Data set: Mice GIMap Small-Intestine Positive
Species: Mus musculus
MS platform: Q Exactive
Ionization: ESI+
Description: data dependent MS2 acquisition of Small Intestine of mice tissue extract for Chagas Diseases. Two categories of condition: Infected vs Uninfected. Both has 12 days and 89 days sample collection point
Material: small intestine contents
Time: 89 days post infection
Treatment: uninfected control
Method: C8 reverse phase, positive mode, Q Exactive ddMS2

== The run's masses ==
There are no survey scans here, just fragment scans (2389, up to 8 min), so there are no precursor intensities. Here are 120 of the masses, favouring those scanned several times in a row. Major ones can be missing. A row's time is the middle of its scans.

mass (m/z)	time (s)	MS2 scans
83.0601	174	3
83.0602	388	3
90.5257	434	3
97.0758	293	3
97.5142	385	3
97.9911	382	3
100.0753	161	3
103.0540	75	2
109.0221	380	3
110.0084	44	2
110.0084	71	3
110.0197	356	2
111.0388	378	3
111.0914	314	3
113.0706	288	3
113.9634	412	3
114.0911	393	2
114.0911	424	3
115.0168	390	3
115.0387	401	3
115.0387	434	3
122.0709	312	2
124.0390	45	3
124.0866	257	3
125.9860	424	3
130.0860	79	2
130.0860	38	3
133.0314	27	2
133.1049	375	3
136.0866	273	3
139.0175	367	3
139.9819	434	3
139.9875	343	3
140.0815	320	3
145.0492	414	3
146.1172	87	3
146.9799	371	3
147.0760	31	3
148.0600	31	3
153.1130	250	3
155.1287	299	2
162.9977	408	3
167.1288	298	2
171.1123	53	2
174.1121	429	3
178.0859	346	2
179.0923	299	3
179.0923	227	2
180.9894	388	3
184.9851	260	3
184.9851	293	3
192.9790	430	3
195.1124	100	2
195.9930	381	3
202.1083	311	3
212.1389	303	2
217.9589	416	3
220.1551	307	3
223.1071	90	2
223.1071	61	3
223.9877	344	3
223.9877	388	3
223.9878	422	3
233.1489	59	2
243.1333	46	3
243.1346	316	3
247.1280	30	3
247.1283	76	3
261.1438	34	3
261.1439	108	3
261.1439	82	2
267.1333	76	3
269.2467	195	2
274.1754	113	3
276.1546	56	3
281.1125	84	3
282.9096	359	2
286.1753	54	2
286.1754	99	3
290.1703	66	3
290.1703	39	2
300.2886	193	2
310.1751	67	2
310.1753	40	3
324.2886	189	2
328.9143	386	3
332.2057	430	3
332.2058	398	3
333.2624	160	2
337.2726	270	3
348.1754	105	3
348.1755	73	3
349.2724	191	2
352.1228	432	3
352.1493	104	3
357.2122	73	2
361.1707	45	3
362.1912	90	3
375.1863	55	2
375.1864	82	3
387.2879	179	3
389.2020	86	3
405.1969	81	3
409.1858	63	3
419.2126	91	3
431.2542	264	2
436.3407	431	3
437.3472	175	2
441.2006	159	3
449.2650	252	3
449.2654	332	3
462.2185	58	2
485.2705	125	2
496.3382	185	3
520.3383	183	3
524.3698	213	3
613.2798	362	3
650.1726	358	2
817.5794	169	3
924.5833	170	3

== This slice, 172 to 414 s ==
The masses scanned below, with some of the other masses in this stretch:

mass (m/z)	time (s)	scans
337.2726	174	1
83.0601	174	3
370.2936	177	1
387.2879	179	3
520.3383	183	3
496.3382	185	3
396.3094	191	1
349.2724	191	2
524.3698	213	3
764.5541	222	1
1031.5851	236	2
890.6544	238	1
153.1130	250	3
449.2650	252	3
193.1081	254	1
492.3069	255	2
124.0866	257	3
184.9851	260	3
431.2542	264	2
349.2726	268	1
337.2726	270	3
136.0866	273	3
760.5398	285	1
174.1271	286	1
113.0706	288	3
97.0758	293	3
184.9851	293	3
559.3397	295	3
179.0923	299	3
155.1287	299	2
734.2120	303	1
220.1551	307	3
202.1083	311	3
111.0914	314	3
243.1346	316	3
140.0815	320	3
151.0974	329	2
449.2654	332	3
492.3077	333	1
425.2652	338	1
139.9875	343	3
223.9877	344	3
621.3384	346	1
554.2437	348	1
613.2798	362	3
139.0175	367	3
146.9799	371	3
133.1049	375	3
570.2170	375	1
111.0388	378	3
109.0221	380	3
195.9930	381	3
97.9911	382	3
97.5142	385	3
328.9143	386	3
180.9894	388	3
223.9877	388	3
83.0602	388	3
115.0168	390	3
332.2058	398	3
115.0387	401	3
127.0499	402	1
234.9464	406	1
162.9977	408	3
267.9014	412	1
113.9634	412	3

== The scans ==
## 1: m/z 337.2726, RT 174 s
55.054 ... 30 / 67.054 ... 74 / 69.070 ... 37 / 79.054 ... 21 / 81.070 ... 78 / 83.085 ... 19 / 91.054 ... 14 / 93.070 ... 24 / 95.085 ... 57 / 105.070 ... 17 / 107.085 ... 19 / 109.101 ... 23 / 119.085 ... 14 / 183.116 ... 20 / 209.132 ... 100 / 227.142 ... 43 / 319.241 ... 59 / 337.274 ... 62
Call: Ion formula C21H37O3+; adduct and structure open.
Peaks:
- 55.054: C4H7+
- 67.054: C5H7+
- 69.070: C5H9+
- 79.054: C6H7+
- 81.070: C6H9+
- 83.085: C6H11+
- 91.054: C7H7+
- 93.070: C7H9+
- 95.085: C7H11+
- 105.070: C8H9+
- 107.085: C8H11+
- 109.101: C8H13+
- 119.085: C9H11+
- 183.116: C14H15+
- 337.274: C21H37O3+ (precursor)

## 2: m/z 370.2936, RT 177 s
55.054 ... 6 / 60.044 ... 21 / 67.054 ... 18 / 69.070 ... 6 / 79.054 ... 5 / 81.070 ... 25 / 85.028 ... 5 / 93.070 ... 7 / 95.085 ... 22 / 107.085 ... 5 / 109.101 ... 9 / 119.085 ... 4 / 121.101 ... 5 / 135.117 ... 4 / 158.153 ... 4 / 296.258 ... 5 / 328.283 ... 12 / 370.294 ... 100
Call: Ion formula probably C21H40NO4+.
Peaks:
- 55.054: C4H7+
- 60.044: C2H6NO+
- 67.054: C5H7+
- 69.070: C5H9+
- 79.054: C6H7+
- 81.070: C6H9+
- 85.028: C4H5O2+
- 93.070: C7H9+
- 95.085: C7H11+
- 107.085: C8H11+
- 109.101: C8H13+
- 119.085: C9H11+
- 121.101: C9H13+
- 135.117: C10H15+
- 158.153: C9H20NO+
- 296.258: C18H34NO2+
- 328.283: C19H38NO3+
- 370.294: C21H40NO4+ (precursor)

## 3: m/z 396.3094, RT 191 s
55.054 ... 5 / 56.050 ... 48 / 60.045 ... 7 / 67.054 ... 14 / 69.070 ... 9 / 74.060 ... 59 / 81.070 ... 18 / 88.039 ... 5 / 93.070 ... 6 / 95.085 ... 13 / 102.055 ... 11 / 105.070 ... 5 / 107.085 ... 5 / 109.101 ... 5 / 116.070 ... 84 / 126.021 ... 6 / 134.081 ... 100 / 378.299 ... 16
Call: Ion formula C23H42NO4+; adduct and structure open. Likely class: Carboxylic acids and derivatives.
Peaks:
- 55.054: C4H7+
- 56.050: C3H6N+
- 60.045: C2H6NO+
- 67.054: C5H7+
- 69.070: C5H9+
- 74.060: C3H8NO+
- 81.070: C6H9+
- 88.039: C3H6NO2+
- 93.070: C7H9+
- 95.085: C7H11+
- 102.055: C4H8NO2+
- 105.070: C8H9+
- 107.085: C8H11+
- 109.101: C8H13+
- 116.070: C5H10NO2+
- 134.081: C5H12NO3+
- 378.299: C23H40NO3+

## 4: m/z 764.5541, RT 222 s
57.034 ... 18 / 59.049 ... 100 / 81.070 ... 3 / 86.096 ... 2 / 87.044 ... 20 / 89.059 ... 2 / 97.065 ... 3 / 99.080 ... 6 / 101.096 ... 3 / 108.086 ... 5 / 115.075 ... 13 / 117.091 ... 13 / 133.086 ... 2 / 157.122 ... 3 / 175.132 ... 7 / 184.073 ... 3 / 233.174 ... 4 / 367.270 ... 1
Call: Fragments with one fitting formula: 117.091 C6H13O2+, 115.075 C6H11O2+, 99.080 C6H11O+, 87.044 C4H7O2+, 59.049 C3H7O+, 57.034 C3H5O+. No formula scored well. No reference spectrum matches.

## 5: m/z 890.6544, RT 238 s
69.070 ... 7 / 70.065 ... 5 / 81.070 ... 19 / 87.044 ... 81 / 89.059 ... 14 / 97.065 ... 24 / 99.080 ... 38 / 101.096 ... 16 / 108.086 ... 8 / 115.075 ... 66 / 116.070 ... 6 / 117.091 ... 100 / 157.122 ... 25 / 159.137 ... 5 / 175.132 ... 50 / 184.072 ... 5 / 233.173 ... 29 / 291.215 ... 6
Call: Fragments with one fitting formula: 157.122 C9H17O2+, 117.091 C6H13O2+, 116.070 C5H10NO2+, 115.075 C6H11O2+, 101.096 C6H13O+, 99.080 C6H11O+, 97.065 C6H9O+, 89.059 C4H9O2+, 87.044 C4H7O2+, 81.070 C6H9+, 70.065 C4H8N+, 69.070 C5H9+. No formula scored well. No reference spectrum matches.

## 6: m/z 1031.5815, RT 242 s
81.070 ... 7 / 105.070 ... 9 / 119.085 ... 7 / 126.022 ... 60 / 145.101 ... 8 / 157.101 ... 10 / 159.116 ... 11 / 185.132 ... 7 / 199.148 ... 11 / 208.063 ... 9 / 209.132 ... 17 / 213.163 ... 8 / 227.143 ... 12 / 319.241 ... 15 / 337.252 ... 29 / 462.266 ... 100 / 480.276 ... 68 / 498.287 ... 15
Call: Fragments with one fitting formula: 159.116 C12H15+, 157.101 C12H13+, 145.101 C11H13+, 119.085 C9H11+, 105.070 C8H9+, 81.070 C6H9+. No formula scored well. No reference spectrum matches.

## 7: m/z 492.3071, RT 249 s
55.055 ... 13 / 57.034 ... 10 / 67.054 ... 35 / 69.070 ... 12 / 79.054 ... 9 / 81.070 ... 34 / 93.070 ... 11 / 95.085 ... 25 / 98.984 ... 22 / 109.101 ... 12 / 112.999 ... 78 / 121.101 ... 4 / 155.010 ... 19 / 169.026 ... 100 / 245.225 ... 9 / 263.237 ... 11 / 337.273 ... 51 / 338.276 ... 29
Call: Ranked ion formulas (unconfirmed): C24H47NO7P+ 0.79. If right, neutral C24H46NO7P, [M+H]+. If C24H47NO7P+: fragments: 337.273 C21H37O3+, 263.237 C18H31O+, 245.225 C18H29+, 169.026 C4H10O5P+, 155.010 C3H8O5P+, 121.101 C9H13+, 112.999 CH6O4P+, 109.101 C8H13+, 98.984 H4O4P+, 95.085 C7H11+, 93.070 C7H9+, 81.070 C6H9+, 79.054 C6H7+, 69.070 C5H9+, 67.054 C5H7+, 57.034 C3H5O+, 55.055 C4H7+. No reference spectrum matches.

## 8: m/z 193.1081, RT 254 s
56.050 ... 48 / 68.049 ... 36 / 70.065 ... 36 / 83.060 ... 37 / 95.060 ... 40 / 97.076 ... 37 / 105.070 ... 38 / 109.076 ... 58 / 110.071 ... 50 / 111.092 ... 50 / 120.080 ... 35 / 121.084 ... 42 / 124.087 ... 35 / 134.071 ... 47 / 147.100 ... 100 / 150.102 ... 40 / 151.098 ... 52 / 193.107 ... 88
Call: Ion formula C9H13N4O+; adduct and structure open. Another ion of the same compound would help confirm this.
Peaks:
- 56.050: C3H6N+
- 68.049: C4H6N+
- 70.065: C4H8N+
- 83.060: C4H7N2+
- 95.060: C5H7N2+
- 97.076: C5H9N2+
- 109.076: C6H9N2+
- 110.071: C5H8N3+
- 111.092: C6H11N2+
- 120.080: C8H10N+
- 124.087: C6H10N3+
- 134.071: C7H8N3+
- 150.102: C8H12N3+
- 151.098: C7H11N4+
- 193.107: C9H13N4O+ (precursor)

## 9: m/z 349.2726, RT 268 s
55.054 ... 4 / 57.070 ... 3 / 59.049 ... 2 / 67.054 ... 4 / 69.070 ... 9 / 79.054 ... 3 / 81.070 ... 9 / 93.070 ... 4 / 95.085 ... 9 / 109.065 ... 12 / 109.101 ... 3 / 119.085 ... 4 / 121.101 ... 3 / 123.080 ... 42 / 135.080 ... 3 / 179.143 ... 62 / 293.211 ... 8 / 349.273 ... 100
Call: [M+H]+ of C22H36O3; a weak lead is 12,15-Epoxy-13,14-dimethyleicosa-10,12,14-trienoic acid, CCCCCc1oc(C=CCCCCCCCCC(=O)O)c(C)c1C or something close to it. Likely class: Fatty Acyls.
Peaks:
- 55.054: C4H7+
- 57.070: C4H9+
- 67.054: C5H7+
- 69.070: C5H9+
- 79.054: C6H7+
- 81.070: C6H9+
- 93.070: C7H9+
- 95.085: C7H11+
- 109.065: C7H9O+
- 109.101: C8H13+
- 119.085: C9H11+
- 121.101: C9H13+
- 123.080: C8H11O+
- 135.080: C9H11O+
- 179.143: C12H19O+
- 293.211: C18H29O3+
- 349.273: C22H37O3+ (precursor)

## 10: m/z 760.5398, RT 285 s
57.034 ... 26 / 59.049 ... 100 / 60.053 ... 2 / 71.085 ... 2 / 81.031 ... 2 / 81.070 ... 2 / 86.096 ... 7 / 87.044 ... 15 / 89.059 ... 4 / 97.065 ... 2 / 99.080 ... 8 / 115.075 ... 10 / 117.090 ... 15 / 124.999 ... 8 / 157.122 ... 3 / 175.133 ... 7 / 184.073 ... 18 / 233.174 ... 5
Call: Fragments with one fitting formula: 117.090 C6H13O2+, 115.075 C6H11O2+, 99.080 C6H11O+, 87.044 C4H7O2+, 86.096 C5H12N+, 59.049 C3H7O+, 57.034 C3H5O+. No formula scored well. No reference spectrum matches.

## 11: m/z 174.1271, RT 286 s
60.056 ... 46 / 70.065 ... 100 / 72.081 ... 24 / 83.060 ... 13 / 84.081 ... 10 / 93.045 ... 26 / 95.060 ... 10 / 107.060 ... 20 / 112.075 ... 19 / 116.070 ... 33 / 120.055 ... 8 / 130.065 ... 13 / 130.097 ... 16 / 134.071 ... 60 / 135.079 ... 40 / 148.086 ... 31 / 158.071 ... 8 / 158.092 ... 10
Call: Ion formula probably C12H16N+. Much of the strong signal is not assigned to this ion.

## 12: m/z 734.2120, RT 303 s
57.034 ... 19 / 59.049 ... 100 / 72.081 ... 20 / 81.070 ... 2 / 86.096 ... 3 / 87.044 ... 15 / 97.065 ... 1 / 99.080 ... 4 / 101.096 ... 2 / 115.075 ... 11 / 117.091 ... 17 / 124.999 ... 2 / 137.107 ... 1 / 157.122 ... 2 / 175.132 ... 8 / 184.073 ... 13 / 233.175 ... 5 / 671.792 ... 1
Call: Fragments with one fitting formula: 117.091 C6H13O2+, 115.075 C6H11O2+, 87.044 C4H7O2+, 72.081 C4H10N+, 59.049 C3H7O+, 57.034 C3H5O+. No formula scored well. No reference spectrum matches.

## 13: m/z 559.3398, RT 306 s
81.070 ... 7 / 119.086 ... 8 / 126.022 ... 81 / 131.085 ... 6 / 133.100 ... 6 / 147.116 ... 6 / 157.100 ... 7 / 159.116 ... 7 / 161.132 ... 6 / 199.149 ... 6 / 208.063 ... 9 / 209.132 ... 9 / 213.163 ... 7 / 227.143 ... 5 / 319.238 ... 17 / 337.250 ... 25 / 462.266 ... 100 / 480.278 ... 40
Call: Fragments with one fitting formula: 161.132 C12H17+, 159.116 C12H15+, 157.100 C12H13+, 147.116 C11H15+, 133.100 C10H13+, 131.085 C10H11+, 119.086 C9H11+, 81.070 C6H9+. No formula scored well. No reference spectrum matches. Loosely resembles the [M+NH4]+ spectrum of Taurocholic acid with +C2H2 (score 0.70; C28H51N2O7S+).

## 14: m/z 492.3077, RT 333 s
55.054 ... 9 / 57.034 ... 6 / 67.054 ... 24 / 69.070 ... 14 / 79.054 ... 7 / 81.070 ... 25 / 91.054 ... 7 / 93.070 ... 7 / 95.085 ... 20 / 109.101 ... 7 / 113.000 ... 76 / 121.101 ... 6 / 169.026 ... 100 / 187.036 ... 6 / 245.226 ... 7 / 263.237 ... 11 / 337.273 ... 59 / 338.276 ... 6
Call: Fragments with one fitting formula: 121.101 C9H13+, 109.101 C8H13+, 95.085 C7H11+, 93.070 C7H9+, 91.054 C7H7+, 81.070 C6H9+, 79.054 C6H7+, 69.070 C5H9+, 67.054 C5H7+, 57.034 C3H5O+, 55.054 C4H7+. Ranked ion formulas (unconfirmed): C24H47NO7P+ 0.49. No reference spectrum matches.

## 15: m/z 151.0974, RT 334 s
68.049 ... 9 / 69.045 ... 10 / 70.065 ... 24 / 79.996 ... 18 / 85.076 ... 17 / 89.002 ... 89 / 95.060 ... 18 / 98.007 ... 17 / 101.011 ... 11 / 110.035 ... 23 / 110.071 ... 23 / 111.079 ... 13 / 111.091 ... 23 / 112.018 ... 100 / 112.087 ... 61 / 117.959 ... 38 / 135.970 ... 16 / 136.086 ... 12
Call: Ion formula C7H11N4+; adduct and structure open. A better scan would help confirm this. Much of the strong signal is not assigned to this ion.

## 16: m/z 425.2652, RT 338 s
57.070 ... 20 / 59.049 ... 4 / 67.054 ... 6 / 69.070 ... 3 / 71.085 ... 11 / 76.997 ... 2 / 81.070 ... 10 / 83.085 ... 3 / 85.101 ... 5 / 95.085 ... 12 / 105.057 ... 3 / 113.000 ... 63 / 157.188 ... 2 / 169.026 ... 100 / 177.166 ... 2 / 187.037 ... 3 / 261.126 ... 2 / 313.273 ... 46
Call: [M+H]+ of C20H41O7P; a weak lead is CCCCCCCCCCCCCCCC(=O)OCC(O)COP(=O)(O)OC or something close to it. Likely class: Glycerophospholipids.
Peaks:
- 57.070: C4H9+
- 59.049: C3H7O+
- 67.054: C5H7+
- 71.085: C5H11+
- 81.070: C6H9+
- 85.101: C6H13+
- 95.085: C7H11+
- 113.000: CH6O4P+
- 169.026: C4H10O5P+
- 313.273: C19H37O3+

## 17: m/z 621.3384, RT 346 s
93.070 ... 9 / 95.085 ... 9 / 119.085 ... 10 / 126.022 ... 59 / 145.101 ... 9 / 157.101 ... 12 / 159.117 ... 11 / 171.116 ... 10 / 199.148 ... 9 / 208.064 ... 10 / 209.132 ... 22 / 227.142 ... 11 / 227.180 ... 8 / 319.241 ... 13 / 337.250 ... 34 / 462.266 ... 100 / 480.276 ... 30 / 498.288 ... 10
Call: Fragments with one fitting formula: 171.116 C13H15+, 159.117 C12H15+, 157.101 C12H13+, 145.101 C11H13+, 119.085 C9H11+, 95.085 C7H11+, 93.070 C7H9+. No formula scored well. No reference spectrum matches.

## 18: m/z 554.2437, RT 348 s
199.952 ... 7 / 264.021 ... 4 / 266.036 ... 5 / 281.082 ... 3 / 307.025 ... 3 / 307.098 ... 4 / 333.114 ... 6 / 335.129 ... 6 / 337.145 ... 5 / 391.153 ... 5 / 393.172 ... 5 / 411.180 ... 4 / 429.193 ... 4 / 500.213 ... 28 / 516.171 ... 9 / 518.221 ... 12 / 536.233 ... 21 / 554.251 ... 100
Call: Mass differences fit H2O to 536.233, 3 H2O to 500.213. Ranked ion formulas (unconfirmed): C27H41ClN3O5S+ 0.11. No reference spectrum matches.

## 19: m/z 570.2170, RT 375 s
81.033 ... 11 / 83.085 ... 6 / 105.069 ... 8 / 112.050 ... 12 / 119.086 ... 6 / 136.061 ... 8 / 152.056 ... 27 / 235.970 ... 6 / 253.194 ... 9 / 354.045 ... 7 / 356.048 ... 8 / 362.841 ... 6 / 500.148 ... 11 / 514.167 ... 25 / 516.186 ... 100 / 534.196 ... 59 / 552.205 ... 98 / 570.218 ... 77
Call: Mass differences fit 2 H2O to 534.196, 3 H2O to 516.186. Fragments with one fitting formula: 136.061 C5H6N5+, 119.086 C9H11+, 112.050 C4H6N3O+, 105.069 C8H9+, 83.085 C6H11+, 81.033 C5H5O+. No formula scored well. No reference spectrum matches.

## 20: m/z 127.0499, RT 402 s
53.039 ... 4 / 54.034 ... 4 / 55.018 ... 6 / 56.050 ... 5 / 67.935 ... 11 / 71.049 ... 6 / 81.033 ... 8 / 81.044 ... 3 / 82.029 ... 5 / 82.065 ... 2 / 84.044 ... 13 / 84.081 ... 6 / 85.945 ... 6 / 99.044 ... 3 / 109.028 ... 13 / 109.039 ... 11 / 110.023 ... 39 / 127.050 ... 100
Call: [M+H]+ of C5H6N2O2; probably Thymine, Cc1cnc(O)nc1O or a near isomer.
Candidates for C5H6N2O2 [M+H]+, with the chance of each:
- Thymine, Cc1cnc(O)nc1O 0.43
- something else 0.57
Peaks:
- 53.039: C4H5+
- 54.034: C3H4N+
- 55.018: C3H3O+
- 56.050: C3H6N+
- 71.049: C4H7O+
- 81.044: C4H5N2+
- 82.029: C4H4NO+
- 84.044: C4H6NO+
- 109.039: C5H5N2O+
- 110.023: C5H4NO2+
- 127.050: C5H7N2O2+ (precursor)

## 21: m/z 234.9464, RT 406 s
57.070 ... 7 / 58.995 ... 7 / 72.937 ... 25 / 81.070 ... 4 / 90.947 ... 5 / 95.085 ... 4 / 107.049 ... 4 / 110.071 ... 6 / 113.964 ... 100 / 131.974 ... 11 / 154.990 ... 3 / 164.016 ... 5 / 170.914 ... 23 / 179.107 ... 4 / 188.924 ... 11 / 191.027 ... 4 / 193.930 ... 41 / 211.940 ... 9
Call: Reads as inorganic or metal-containing ion.

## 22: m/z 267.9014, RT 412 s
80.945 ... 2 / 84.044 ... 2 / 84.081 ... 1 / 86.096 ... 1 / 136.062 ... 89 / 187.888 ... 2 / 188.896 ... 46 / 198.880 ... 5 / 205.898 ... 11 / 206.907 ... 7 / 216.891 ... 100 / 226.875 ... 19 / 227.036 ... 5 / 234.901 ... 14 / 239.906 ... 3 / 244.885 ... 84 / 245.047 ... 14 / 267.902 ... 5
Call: Reads as inorganic or metal-containing ion.

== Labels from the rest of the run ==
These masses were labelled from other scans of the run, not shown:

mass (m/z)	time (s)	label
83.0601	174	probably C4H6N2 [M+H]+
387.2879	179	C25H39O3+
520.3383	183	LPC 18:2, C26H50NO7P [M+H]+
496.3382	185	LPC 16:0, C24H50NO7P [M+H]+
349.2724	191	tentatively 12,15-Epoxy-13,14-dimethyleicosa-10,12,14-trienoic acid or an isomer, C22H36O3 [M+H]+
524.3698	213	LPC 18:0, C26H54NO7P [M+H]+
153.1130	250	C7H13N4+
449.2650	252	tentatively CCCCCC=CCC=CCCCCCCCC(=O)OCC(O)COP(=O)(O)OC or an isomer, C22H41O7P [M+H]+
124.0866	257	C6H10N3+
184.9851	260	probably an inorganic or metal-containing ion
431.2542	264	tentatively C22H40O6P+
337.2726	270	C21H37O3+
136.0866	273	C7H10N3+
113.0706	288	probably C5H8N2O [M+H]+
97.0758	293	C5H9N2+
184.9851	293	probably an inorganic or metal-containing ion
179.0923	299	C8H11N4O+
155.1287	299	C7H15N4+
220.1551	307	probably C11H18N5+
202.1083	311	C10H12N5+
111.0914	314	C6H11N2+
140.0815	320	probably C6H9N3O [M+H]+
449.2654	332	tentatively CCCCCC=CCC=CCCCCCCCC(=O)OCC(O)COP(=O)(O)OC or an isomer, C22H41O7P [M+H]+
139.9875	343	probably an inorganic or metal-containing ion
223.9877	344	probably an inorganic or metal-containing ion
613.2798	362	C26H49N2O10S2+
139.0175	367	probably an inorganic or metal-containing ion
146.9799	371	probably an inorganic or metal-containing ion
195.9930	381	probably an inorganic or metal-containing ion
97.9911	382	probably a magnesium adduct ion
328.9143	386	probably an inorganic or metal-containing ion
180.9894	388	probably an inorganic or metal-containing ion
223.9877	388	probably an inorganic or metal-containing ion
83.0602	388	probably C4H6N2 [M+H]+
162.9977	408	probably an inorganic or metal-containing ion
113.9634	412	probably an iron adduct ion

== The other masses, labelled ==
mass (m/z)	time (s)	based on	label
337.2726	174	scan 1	C21H37O3+
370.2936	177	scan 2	tentatively C21H40NO4+
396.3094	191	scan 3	C23H42NO4+
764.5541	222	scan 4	no label
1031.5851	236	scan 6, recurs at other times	no label (perhaps background, or a peak's tail)
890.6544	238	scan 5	no label
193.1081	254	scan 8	probably C9H13N4O+
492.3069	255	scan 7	no label
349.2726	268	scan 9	tentatively 12,15-Epoxy-13,14-dimethyleicosa-10,12,14-trienoic acid or an isomer, C22H36O3 [M+H]+
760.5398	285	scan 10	no label
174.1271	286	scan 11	tentatively C12H16N+ (the spectrum may be mixed)
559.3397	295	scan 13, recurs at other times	no label (perhaps background, or a peak's tail)
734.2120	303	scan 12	no label
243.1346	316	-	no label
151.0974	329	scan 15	probably C7H11N4+ (the spectrum may be mixed)
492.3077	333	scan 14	no label
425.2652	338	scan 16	tentatively CCCCCCCCCCCCCCCC(=O)OCC(O)COP(=O)(O)OC or an isomer, C20H41O7P [M+H]+
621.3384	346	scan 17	no label
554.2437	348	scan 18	no label
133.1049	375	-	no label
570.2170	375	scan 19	no label
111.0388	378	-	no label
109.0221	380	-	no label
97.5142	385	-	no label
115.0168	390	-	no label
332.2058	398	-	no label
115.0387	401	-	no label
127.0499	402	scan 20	likely Thymine or an isomer, C5H6N2O2 [M+H]+
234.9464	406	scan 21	probably an inorganic or metal-containing ion
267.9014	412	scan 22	probably an inorganic or metal-containing ion